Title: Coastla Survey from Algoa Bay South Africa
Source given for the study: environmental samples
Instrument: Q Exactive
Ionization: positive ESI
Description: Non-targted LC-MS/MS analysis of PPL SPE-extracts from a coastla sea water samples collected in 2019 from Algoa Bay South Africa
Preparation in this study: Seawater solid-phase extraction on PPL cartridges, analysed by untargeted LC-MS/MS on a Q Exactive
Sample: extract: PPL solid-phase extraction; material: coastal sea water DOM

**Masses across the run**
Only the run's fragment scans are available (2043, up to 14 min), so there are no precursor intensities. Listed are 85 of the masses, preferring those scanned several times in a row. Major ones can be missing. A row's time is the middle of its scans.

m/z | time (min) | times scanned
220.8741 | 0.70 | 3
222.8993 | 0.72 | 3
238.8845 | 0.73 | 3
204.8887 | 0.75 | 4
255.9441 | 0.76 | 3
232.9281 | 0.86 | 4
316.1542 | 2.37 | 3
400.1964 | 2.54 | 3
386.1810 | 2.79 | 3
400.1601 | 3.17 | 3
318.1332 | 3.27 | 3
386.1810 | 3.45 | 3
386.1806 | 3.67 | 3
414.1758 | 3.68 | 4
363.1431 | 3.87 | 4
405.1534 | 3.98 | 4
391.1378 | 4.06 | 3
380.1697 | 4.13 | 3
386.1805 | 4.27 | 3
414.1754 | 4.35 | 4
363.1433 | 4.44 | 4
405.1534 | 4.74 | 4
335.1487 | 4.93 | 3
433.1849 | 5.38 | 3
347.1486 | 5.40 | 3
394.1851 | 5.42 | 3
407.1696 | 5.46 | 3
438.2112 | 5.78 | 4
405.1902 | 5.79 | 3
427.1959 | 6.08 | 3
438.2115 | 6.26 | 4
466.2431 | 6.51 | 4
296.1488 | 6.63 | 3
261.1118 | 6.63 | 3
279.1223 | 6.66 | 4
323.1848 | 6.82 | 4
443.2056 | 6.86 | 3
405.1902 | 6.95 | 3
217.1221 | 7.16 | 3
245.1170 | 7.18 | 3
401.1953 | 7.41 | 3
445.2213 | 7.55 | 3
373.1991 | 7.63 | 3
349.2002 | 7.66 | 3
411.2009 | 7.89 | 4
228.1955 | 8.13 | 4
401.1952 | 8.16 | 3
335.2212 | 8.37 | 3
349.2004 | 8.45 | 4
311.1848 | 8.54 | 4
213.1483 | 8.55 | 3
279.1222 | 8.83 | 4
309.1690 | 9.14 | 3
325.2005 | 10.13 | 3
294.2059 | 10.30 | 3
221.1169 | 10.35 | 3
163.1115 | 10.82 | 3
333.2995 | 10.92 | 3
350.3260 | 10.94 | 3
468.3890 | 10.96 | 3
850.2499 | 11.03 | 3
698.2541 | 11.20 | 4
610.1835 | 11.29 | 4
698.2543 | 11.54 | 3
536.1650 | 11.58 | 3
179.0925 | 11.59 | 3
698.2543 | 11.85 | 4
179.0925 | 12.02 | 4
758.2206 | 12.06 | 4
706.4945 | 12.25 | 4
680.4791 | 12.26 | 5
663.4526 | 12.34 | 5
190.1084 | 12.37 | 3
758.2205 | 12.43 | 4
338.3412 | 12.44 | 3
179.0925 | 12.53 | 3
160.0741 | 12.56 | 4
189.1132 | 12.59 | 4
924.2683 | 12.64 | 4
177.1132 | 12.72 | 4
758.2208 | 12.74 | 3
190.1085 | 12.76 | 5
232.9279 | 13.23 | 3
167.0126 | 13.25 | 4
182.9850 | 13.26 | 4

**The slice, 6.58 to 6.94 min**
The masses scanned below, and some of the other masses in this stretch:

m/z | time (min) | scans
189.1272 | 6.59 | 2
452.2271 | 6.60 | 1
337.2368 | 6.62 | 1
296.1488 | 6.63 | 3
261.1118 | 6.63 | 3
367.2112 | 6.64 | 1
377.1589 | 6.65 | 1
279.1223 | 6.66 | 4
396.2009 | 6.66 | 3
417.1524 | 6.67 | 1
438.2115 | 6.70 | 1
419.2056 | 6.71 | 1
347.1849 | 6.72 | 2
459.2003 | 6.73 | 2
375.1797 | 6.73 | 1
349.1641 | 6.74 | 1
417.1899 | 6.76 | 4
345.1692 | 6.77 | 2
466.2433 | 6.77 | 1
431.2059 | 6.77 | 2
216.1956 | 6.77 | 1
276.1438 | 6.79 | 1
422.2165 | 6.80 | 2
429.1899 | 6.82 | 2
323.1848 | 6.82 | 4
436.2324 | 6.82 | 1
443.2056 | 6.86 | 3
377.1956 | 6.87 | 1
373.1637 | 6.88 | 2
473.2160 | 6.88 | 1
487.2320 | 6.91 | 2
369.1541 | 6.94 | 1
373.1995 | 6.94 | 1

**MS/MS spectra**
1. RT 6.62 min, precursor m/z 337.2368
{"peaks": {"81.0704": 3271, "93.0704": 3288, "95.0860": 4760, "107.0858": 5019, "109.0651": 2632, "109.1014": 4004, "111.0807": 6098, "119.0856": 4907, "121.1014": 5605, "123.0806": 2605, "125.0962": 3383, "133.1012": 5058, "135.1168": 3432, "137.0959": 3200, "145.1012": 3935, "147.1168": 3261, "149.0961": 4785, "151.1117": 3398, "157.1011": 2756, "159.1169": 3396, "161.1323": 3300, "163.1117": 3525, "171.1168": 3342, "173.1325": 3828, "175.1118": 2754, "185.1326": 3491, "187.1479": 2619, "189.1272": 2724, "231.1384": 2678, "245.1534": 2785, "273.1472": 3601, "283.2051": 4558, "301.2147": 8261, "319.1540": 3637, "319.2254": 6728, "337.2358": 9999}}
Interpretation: Precursor loses 3 H2O to 283.2051. Small ions: 173.1325 C13H17+, 163.1117 C11H15O+, 161.1323 C12H17+, 159.1169 C12H15+, 151.1117 C10H15O+, 149.0961 C10H13O+, 147.1168 C11H15+, 137.0959 C9H13O+, 135.1168 C10H15+, 125.0962 C8H13O+, 123.0806 C8H11O+, 121.1014 C9H13+, 119.0856 C9H11+, 111.0807 C7H11O+, 109.1014 C8H13+, 109.0651 C7H9O+, 107.0858 C8H11+, 95.0860 C7H11+, 93.0704 C7H9+, 81.0704 C6H9+. Formula: undetermined. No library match.

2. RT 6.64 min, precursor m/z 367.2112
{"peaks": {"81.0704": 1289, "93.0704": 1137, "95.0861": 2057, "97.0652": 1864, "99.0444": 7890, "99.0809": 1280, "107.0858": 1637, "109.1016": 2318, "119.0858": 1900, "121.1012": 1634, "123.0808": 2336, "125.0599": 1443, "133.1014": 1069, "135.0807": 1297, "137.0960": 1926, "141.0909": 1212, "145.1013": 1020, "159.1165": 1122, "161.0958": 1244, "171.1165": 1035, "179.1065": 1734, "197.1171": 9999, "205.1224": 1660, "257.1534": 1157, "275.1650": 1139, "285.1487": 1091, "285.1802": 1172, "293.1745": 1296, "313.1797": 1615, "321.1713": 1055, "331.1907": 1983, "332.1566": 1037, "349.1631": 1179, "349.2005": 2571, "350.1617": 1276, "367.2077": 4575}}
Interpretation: Composition C20H31O6+; not identified further.
Peak assignments: 331.1907 = C20H27O4+ loss of 2 H2O | 321.1713 = C18H25O5+ loss of C2H6O | 313.1797 = C20H25O3+ loss of 3 H2O | 293.1745 = C17H25O4+ loss of C3H6O2 | 285.1487 = C18H21O3+ | 275.1650 = C17H23O3+ loss of C3H8O3 | 257.1534 = C17H21O2+ | 205.1224 = C13H17O2+ | 197.1171 = C11H17O3+ | 179.1065 = C11H15O2+ | 171.1165 = C13H15+ | 161.0958 = C11H13O+ | 159.1165 = C12H15+ | 141.0909 = C8H13O2+ | 137.0960 = C9H13O+ | 125.0599 = C7H9O2+ | 123.0808 = C8H11O+ | 121.1012 = C9H13+ | 119.0858 = C9H11+ | 109.1016 = C8H13+ | 107.0858 = C8H11+ | 99.0809 = C6H11O+ | 99.0444 = C5H7O2+ | 97.0652 = C6H9O+ | 95.0861 = C7H11+ | 93.0704 = C7H9+ | 81.0704 = C6H9+

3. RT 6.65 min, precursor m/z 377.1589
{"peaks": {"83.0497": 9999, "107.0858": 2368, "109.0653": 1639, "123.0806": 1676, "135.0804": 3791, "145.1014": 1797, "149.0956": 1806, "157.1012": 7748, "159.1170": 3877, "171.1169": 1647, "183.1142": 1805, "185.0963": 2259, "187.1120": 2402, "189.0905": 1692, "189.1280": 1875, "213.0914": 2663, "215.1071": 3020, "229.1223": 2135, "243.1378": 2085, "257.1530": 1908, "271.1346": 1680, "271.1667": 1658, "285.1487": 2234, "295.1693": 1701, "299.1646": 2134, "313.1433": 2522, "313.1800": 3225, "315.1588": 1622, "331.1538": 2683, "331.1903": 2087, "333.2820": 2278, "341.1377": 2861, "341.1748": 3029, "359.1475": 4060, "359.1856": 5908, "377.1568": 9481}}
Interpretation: Precursor loses CH2O2 to 331.1538, CH2O2 + H2O to 313.1433, C6H10O5 to 215.1071. Small ions: 171.1169 C13H15+, 159.1170 C12H15+, 157.1012 C12H13+, 123.0806 C8H11O+, 109.0653 C7H9O+, 107.0858 C8H11+, 83.0497 C5H7O+. Formula: undetermined. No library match.

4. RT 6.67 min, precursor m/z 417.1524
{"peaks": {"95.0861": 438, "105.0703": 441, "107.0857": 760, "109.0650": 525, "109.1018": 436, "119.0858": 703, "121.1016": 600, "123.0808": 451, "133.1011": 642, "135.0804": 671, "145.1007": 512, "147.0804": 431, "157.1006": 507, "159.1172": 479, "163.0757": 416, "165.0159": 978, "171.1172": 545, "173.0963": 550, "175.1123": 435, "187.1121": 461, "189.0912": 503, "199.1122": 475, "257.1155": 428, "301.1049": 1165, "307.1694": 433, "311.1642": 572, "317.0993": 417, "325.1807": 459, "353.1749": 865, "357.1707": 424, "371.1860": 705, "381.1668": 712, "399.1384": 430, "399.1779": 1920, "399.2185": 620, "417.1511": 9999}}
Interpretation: Small ions: 171.1172 C13H15+, 159.1172 C12H15+, 147.0804 C10H11O+, 123.0808 C8H11O+, 121.1016 C9H13+, 119.0858 C9H11+, 109.1018 C8H13+, 109.0650 C7H9O+, 107.0857 C8H11+, 105.0703 C8H9+, 95.0861 C7H11+. Formula: undetermined. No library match.

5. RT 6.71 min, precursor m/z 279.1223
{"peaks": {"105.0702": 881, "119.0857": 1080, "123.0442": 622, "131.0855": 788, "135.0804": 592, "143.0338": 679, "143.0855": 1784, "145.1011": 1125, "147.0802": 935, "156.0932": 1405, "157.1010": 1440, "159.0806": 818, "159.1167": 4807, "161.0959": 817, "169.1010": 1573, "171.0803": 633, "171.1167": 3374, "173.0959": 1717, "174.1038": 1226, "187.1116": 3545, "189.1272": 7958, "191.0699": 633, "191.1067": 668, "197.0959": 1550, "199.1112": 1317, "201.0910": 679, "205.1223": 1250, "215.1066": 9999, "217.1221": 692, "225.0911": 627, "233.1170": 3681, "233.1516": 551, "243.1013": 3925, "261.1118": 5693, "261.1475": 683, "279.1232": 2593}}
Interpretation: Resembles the [M+H]+ spectrum of a known compound (CC1C(=O)OC2C1CCC1(C)C(=O)C(=O)C(O)C(C)C21, m/z 281.1384); the precursor differs by -H2. Likely C15H18O5, observed as [M+H]+. Likely change: two fewer hydrogens (one more ring or double bond). The formula is firmer than the structure.
Peak assignments: 279.1232 = precursor | 261.1118 = C15H17O4+ loss of H2O | 243.1013 = C15H15O3+ loss of 2 H2O | 233.1170 = C14H17O3+ loss of CH2O2 | 217.1221 = C14H17O2+ loss of CH2O3 | 215.1066 = C14H15O2+ loss of CH2O2 + H2O | 205.1223 = C13H17O2+ loss of C2H2O3 | 199.1112 = C14H15O+ loss of CH4O4 | 197.0959 = C14H13O+ | 191.1067 = C12H15O2+ loss of C3H4O3 | 189.1272 = C13H17O+ loss of C2H2O4 | 187.1116 = C13H15O+ loss of C2H4O4 | 174.1038 = C12H14O+• | 173.0959 = C12H13O+ | 171.1167 = C13H15+ | 171.0803 = C12H11O+ | 169.1010 = C13H13+ | 161.0959 = C11H13O+ | 159.1167 = C12H15+ | 159.0806 = C11H11O+ | 157.1010 = C12H13+ | 156.0932 = C12H12+• | 147.0802 = C10H11O+ | 143.0855 = C11H11+ | 131.0855 = C10H11+ | 123.0442 = C7H7O2+ | 119.0857 = C9H11+ | 105.0702 = C8H9+

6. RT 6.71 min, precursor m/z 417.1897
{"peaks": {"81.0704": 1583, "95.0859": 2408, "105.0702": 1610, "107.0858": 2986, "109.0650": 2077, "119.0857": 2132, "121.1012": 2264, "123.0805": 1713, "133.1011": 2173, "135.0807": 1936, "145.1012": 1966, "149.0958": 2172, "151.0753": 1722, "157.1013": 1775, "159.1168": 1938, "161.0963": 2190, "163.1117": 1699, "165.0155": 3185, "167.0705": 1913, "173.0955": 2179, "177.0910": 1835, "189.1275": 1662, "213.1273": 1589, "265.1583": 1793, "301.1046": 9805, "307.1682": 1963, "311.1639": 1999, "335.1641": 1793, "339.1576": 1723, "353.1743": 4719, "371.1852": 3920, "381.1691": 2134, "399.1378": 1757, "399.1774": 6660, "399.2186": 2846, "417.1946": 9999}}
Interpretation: Composition C23H29O7+; not identified further.
Peak assignments: 417.1946 = precursor | 371.1852 = C22H27O5+ loss of CH2O2 | 335.1641 = C22H23O3+ | 311.1639 = C20H23O3+ | 213.1273 = C15H17O+ | 189.1275 = C13H17O+ | 177.0910 = C11H13O2+ | 173.0955 = C12H13O+ | 167.0705 = C9H11O3+ | 163.1117 = C11H15O+ | 161.0963 = C11H13O+ | 159.1168 = C12H15+ | 157.1013 = C12H13+ | 151.0753 = C9H11O2+ | 149.0958 = C10H13O+ | 123.0805 = C8H11O+ | 121.1012 = C9H13+ | 119.0857 = C9H11+ | 109.0650 = C7H9O+ | 107.0858 = C8H11+ | 105.0702 = C8H9+ | 95.0859 = C7H11+ | 81.0704 = C6H9+

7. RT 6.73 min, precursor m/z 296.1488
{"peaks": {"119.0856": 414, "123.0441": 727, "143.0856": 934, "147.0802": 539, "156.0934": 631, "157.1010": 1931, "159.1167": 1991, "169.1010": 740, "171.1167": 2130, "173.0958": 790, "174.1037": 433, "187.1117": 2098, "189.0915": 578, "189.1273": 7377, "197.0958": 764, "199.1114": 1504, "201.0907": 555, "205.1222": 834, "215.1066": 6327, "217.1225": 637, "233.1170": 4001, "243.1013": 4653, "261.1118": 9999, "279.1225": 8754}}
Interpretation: Appears at about the same time as scan 5, and the two masses fit one molecule, C15H18O5, as [M+H]+ there and [M+NH4]+ here. So this ion is probably C15H22NO5+.
Peak assignments: 279.1225 = C15H19O5+ loss of NH3 | 261.1118 = C15H17O4+ loss of H2O + NH3 | 243.1013 = C15H15O3+ loss of 2 H2O + NH3 | 233.1170 = C14H17O3+ loss of CH5NO2 | 217.1225 = C14H17O2+ loss of CH5NO3 | 215.1066 = C14H15O2+ | 205.1222 = C13H17O2+ loss of C2H5NO3 | 201.0907 = C13H13O2+ | 199.1114 = C14H15O+ | 197.0958 = C14H13O+ | 189.1273 = C13H17O+ | 189.0915 = C12H13O2+ | 187.1117 = C13H15O+ | 173.0958 = C12H13O+ | 171.1167 = C13H15+ | 169.1010 = C13H13+ | 159.1167 = C12H15+ | 157.1010 = C12H13+ | 147.0802 = C10H11O+ | 143.0856 = C11H11+ | 123.0441 = C7H7O2+ | 119.0856 = C9H11+

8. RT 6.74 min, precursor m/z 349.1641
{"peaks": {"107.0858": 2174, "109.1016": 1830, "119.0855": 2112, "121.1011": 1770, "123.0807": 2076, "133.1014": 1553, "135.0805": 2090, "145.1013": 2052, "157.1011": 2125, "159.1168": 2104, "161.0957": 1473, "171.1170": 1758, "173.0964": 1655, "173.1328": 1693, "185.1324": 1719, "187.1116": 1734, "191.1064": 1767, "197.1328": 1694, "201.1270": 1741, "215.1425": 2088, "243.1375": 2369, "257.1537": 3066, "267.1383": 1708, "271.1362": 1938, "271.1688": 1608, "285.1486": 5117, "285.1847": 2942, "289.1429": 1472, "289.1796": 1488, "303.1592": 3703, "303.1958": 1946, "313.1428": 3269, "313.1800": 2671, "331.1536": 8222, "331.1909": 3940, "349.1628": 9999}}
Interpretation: Precursor loses H2O to 331.1536, CH2O2 to 303.1592, CH2O2 + H2O to 285.1486, C6H10O5 to 187.1116. Small ions: 173.1328 C13H17+, 171.1170 C13H15+, 159.1168 C12H15+, 157.1011 C12H13+, 123.0807 C8H11O+, 121.1011 C9H13+, 119.0855 C9H11+, 109.1016 C8H13+, 107.0858 C8H11+. Formula: undetermined. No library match.

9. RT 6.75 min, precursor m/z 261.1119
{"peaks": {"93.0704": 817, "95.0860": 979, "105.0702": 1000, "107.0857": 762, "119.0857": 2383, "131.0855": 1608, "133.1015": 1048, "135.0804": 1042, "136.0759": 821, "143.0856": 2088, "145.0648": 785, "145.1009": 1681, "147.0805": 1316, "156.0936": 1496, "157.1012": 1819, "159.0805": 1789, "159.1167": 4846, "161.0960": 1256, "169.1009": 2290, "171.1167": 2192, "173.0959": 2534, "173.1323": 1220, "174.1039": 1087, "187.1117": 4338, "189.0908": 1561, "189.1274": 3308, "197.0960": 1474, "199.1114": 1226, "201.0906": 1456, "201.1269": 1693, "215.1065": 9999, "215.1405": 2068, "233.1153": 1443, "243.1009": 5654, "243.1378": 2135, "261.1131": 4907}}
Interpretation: Appears at about the same time as scan 5, and together they fit one molecule, C15H18O5, as [M+H]+ there and [M+H-H2O]+ here. So this ion is probably C15H17O4+.
Peak assignments: 261.1131 = precursor | 215.1065 = C14H15O2+ loss of CH2O2 | 201.0906 = C13H13O2+ loss of C2H4O2 | 199.1114 = C14H15O+ loss of CH2O3 | 197.0960 = C14H13O+ loss of CH2O2 + H2O | 189.1274 = C13H17O+ loss of C2O3 | 189.0908 = C12H13O2+ loss of C3H4O2 | 187.1117 = C13H15O+ loss of C2H2O3 | 174.1039 = C12H14O+• | 173.1323 = C13H17+ loss of C2O4 | 173.0959 = C12H13O+ loss of C3H4O3 | 171.1167 = C13H15+ loss of C2H2O4 | 169.1009 = C13H13+ loss of C2H4O4 | 161.0960 = C11H13O+ | 159.1167 = C12H15+ | 159.0805 = C11H11O+ | 157.1012 = C12H13+ | 156.0936 = C12H12+• | 147.0805 = C10H11O+ | 145.0648 = C10H9O+ | 143.0856 = C11H11+ | 131.0855 = C10H11+ | 119.0857 = C9H11+ | 107.0857 = C8H11+ | 105.0702 = C8H9+ | 95.0860 = C7H11+ | 93.0704 = C7H9+

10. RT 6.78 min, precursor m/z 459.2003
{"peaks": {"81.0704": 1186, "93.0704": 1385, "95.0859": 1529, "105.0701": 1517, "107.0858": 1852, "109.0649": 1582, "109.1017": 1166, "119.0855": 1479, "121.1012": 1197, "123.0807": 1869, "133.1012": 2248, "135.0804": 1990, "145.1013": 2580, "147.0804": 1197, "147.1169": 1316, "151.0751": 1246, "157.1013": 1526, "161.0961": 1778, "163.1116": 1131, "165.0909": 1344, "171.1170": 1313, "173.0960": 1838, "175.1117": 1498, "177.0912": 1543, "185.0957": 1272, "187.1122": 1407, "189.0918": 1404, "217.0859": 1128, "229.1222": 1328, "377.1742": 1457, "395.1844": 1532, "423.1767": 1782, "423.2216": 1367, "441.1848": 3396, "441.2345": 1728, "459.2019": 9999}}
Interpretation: C25H31O8+; most likely C25H30O8 as [M+H]+. No structure assigned.
Peak assignments: 459.2019 = precursor | 229.1222 = C15H17O2+ | 217.0859 = C13H13O3+ | 189.0918 = C12H13O2+ | 187.1122 = C13H15O+ | 185.0957 = C13H13O+ | 177.0912 = C11H13O2+ | 175.1117 = C12H15O+ | 173.0960 = C12H13O+ | 171.1170 = C13H15+ | 165.0909 = C10H13O2+ | 163.1116 = C11H15O+ | 161.0961 = C11H13O+ | 157.1013 = C12H13+ | 151.0751 = C9H11O2+ | 147.1169 = C11H15+ | 147.0804 = C10H11O+ | 123.0807 = C8H11O+ | 121.1012 = C9H13+ | 119.0855 = C9H11+ | 109.1017 = C8H13+ | 109.0649 = C7H9O+ | 107.0858 = C8H11+ | 105.0701 = C8H9+ | 95.0859 = C7H11+ | 93.0704 = C7H9+ | 81.0704 = C6H9+

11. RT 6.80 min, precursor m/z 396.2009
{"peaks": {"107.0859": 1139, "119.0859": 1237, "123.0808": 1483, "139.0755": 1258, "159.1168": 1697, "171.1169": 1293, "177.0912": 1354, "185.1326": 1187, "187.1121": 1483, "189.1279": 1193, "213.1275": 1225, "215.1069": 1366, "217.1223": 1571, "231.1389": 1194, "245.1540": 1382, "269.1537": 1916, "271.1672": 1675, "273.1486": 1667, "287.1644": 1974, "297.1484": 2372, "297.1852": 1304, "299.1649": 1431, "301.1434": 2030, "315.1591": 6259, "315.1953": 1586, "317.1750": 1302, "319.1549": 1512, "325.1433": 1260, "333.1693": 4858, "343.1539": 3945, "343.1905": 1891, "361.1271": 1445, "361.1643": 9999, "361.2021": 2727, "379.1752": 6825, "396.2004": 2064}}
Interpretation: C20H30NO7+; most likely C20H26O7 as [M+NH4]+. No structure assigned.
Peak assignments: 396.2004 = precursor | 379.1752 = C20H27O7+ loss of NH3 | 361.1643 = C20H25O6+ loss of H2O + NH3 | 343.1539 = C20H23O5+ loss of 2 H2O + NH3 | 333.1693 = C19H25O5+ loss of CH5NO2 | 325.1433 = C20H21O4+ | 319.1549 = C18H23O5+ loss of C2H7NO2 | 317.1750 = C19H25O4+ loss of CH5NO3 | 315.1591 = C19H23O4+ | 301.1434 = C18H21O4+ | 299.1649 = C19H23O3+ | 297.1484 = C19H21O3+ | 287.1644 = C18H23O3+ | 273.1486 = C17H21O3+ | 269.1537 = C18H21O2+ | 245.1540 = C16H21O2+ | 231.1389 = C15H19O2+ | 217.1223 = C14H17O2+ | 215.1069 = C14H15O2+ | 213.1275 = C15H17O+ | 189.1279 = C13H17O+ | 187.1121 = C13H15O+ | 185.1326 = C14H17+ | 177.0912 = C11H13O2+ | 171.1169 = C13H15+ | 159.1168 = C12H15+ | 139.0755 = C8H11O2+ | 123.0808 = C8H11O+ | 119.0859 = C9H11+ | 107.0859 = C8H11+

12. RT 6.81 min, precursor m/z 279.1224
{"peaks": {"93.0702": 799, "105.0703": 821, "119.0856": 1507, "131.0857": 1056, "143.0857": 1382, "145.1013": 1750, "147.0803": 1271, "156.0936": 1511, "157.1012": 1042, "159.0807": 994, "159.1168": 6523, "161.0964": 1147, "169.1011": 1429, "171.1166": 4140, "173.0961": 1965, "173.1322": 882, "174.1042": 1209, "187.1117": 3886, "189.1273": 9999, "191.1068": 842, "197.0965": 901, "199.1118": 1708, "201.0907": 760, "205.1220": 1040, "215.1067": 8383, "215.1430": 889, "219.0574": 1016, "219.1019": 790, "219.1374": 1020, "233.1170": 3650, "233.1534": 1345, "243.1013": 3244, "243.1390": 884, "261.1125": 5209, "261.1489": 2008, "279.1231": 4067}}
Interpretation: C15H19O5+; most likely C15H18O5 as [M+H]+. No structure assigned.
Peak assignments: 279.1231 = precursor | 261.1125 = C15H17O4+ loss of H2O | 243.1013 = C15H15O3+ loss of 2 H2O | 233.1170 = C14H17O3+ loss of CH2O2 | 219.1019 = C13H15O3+ loss of C2H4O2 | 215.1067 = C14H15O2+ loss of CH2O2 + H2O | 205.1220 = C13H17O2+ loss of C2H2O3 | 201.0907 = C13H13O2+ loss of C2H6O3 | 199.1118 = C14H15O+ loss of CH4O4 | 197.0965 = C14H13O+ | 191.1068 = C12H15O2+ loss of C3H4O3 | 189.1273 = C13H17O+ loss of C2H2O4 | 187.1117 = C13H15O+ loss of C2H4O4 | 174.1042 = C12H14O+• | 173.1322 = C13H17+ | 173.0961 = C12H13O+ | 171.1166 = C13H15+ | 169.1011 = C13H13+ | 161.0964 = C11H13O+ | 159.1168 = C12H15+ | 159.0807 = C11H11O+ | 157.1012 = C12H13+ | 156.0936 = C12H12+• | 147.0803 = C10H11O+ | 143.0857 = C11H11+ | 131.0857 = C10H11+ | 119.0856 = C9H11+ | 105.0703 = C8H9+ | 93.0702 = C7H9+

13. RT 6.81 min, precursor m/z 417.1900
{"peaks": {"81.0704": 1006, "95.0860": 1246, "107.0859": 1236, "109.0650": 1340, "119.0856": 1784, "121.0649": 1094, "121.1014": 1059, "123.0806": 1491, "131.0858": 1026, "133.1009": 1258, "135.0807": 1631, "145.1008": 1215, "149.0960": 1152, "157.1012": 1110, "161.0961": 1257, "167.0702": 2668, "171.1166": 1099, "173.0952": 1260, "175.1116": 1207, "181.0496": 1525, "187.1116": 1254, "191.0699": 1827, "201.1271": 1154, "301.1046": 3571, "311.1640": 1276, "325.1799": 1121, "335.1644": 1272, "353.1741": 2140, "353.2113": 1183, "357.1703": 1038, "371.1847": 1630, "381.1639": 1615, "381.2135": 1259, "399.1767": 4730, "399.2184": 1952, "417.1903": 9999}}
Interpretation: Composition C23H29O7+; not identified further.
Peak assignments: 417.1903 = precursor | 357.1703 = C21H25O5+ loss of C2H4O2 | 335.1644 = C22H23O3+ | 325.1799 = C21H25O3+ loss of C2H4O4 | 311.1640 = C20H23O3+ | 201.1271 = C14H17O+ | 191.0699 = C11H11O3+ | 187.1116 = C13H15O+ | 181.0496 = C9H9O4+ | 175.1116 = C12H15O+ | 171.1166 = C13H15+ | 167.0702 = C9H11O3+ | 161.0961 = C11H13O+ | 157.1012 = C12H13+ | 149.0960 = C10H13O+ | 131.0858 = C10H11+ | 123.0806 = C8H11O+ | 121.1014 = C9H13+ | 121.0649 = C8H9O+ | 119.0856 = C9H11+ | 109.0650 = C7H9O+ | 107.0859 = C8H11+ | 95.0860 = C7H11+ | 81.0704 = C6H9+

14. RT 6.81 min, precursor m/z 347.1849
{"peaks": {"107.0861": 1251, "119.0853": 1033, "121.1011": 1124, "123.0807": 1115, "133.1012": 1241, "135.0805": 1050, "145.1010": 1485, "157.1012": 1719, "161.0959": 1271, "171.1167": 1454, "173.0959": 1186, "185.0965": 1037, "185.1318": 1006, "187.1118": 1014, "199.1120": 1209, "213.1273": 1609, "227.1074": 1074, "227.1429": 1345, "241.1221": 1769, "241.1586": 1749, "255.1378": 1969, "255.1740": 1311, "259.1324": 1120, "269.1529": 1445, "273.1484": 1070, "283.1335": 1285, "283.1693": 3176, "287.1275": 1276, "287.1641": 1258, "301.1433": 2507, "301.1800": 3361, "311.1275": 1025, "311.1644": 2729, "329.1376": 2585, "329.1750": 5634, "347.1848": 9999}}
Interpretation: Composition C20H27O5+; not identified further.
Peak assignments: 347.1848 = precursor | 329.1750 = C20H25O4+ loss of H2O | 311.1644 = C20H23O3+ loss of 2 H2O | 301.1800 = C19H25O3+ loss of CH2O2 | 301.1433 = C18H21O4+ loss of C2H6O | 287.1641 = C18H23O3+ loss of C2H4O2 | 287.1275 = C17H19O4+ loss of C3H8O | 283.1693 = C19H23O2+ loss of CH2O2 + H2O | 283.1335 = C18H19O3+ | 273.1484 = C17H21O3+ loss of C3H6O2 | 255.1740 = C18H23O+ loss of C2H4O4 | 255.1378 = C17H19O2+ loss of C3H8O3 | 241.1586 = C17H21O+ | 241.1221 = C16H17O2+ | 227.1429 = C16H19O+ | 227.1074 = C15H15O2+ | 213.1273 = C15H17O+ | 199.1120 = C14H15O+ | 187.1118 = C13H15O+ | 185.0965 = C13H13O+ | 173.0959 = C12H13O+ | 171.1167 = C13H15+ | 161.0959 = C11H13O+ | 157.1012 = C12H13+ | 123.0807 = C8H11O+ | 121.1011 = C9H13+ | 119.0853 = C9H11+ | 107.0861 = C8H11+

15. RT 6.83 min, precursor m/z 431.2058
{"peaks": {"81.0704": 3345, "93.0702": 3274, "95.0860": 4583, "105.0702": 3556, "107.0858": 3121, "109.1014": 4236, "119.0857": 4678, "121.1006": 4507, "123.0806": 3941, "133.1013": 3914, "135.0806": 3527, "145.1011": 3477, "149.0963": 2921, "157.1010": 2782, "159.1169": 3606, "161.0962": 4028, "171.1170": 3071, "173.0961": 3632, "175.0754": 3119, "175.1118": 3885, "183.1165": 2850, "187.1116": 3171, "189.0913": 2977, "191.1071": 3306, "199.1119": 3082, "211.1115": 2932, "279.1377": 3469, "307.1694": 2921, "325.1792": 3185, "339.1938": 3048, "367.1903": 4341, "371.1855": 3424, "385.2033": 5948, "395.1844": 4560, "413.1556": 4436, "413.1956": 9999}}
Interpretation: Precursor loses H2O to 413.1956, C2H4O2 to 371.1855, CH2O2 + H2O to 367.1903. Small ions: 173.0961 C12H13O+, 171.1170 C13H15+, 159.1169 C12H15+, 157.1010 C12H13+, 149.0963 C10H13O+, 123.0806 C8H11O+, 119.0857 C9H11+, 109.1014 C8H13+, 107.0858 C8H11+, 105.0702 C8H9+, 95.0860 C7H11+, 93.0702 C7H9+, 81.0704 C6H9+. Formula: undetermined. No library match.

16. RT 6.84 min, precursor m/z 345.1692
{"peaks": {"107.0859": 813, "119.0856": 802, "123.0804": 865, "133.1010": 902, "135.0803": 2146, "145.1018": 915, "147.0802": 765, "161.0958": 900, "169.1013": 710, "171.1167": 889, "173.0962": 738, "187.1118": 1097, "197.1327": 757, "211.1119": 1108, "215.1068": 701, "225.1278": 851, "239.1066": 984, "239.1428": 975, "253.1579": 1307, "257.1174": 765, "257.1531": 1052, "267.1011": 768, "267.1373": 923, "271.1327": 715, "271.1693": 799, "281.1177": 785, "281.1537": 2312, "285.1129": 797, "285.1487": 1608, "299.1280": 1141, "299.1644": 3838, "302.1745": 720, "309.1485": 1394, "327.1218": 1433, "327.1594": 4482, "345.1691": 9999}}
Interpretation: Composition C20H25O5+; not identified further.
Peak assignments: 345.1691 = precursor | 327.1594 = C20H23O4+ loss of H2O | 309.1485 = C20H21O3+ loss of 2 H2O | 299.1644 = C19H23O3+ loss of CH2O2 | 299.1280 = C18H19O4+ loss of C2H6O | 285.1487 = C18H21O3+ loss of C2H4O2 | 285.1129 = C17H17O4+ loss of C3H8O | 281.1537 = C19H21O2+ loss of CH2O2 + H2O | 281.1177 = C18H17O3+ | 271.1693 = C18H23O2+ loss of C2H2O3 | 271.1327 = C17H19O3+ loss of C3H6O2 | 257.1174 = C16H17O3+ loss of C4H8O2 | 239.1428 = C17H19O+ | 239.1066 = C16H15O2+ | 225.1278 = C16H17O+ | 215.1068 = C14H15O2+ | 211.1119 = C15H15O+ | 197.1327 = C15H17+ | 187.1118 = C13H15O+ | 173.0962 = C12H13O+ | 171.1167 = C13H15+ | 169.1013 = C13H13+ | 161.0958 = C11H13O+ | 147.0802 = C10H11O+ | 123.0804 = C8H11O+ | 119.0856 = C9H11+ | 107.0859 = C8H11+

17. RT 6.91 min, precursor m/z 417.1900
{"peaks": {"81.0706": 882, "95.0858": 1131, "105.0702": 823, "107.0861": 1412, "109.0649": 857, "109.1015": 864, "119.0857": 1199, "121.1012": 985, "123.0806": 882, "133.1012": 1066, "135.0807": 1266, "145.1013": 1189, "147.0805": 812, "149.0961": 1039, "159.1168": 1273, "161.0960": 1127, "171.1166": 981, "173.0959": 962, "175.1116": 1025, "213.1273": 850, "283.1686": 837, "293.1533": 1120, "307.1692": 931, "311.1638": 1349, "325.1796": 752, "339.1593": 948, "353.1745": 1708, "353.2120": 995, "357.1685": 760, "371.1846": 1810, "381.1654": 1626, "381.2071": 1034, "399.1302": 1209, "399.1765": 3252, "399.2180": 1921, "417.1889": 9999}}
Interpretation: Precursor loses CH2O2 + H2O to 353.1745. Small ions: 161.0960 C11H13O+, 159.1168 C12H15+, 149.0961 C10H13O+, 123.0806 C8H11O+, 121.1012 C9H13+, 119.0857 C9H11+, 109.1015 C8H13+, 109.0649 C7H9O+, 107.0861 C8H11+, 105.0702 C8H9+, 95.0858 C7H11+, 81.0706 C6H9+. Formula: undetermined. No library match.

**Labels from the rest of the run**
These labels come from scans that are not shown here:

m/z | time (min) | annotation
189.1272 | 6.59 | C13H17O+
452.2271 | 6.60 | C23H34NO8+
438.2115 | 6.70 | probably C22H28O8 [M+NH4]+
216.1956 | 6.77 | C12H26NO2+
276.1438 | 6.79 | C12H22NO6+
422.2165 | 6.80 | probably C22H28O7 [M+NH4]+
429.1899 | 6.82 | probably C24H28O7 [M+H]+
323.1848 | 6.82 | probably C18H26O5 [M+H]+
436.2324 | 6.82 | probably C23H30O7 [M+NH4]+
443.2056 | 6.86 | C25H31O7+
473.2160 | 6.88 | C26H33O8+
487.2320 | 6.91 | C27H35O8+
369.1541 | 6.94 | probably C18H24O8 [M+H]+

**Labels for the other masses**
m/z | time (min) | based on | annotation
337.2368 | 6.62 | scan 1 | unassigned
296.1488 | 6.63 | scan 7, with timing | probably [M+NH4]+ of the molecule that gives 279.1223 (C15H18O5)
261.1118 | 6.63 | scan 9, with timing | probably [M+H-H2O]+ of the molecule that gives 279.1223 (C15H18O5)
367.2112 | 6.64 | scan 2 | C20H31O6+
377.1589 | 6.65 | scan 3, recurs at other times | unassigned (perhaps background, or a peak's tail)
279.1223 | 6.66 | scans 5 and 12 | probably C15H18O5 [M+H]+
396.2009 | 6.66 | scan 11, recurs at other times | probably C20H26O7 [M+NH4]+ (perhaps background, or a peak's tail)
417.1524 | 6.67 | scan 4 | unassigned
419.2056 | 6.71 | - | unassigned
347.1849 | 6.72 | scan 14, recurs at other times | C20H27O5+ (perhaps background, or a peak's tail)
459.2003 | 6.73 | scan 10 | probably C25H30O8 [M+H]+
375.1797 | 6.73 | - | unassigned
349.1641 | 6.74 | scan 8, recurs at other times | unassigned (perhaps background, or a peak's tail)
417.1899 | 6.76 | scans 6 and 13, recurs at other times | C23H29O7+ (perhaps background, or a peak's tail)
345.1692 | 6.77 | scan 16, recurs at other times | C20H25O5+ (perhaps background, or a peak's tail)
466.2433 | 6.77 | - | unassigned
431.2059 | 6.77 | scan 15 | unassigned
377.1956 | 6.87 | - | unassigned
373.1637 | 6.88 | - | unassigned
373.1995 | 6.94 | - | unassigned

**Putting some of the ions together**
- At 6.66 min, 3 masses probably come from one molecule, C15H18O5: 279.1223 [M+H]+, 296.1488 [M+NH4]+ and 261.1118 [M+H-H2O]+.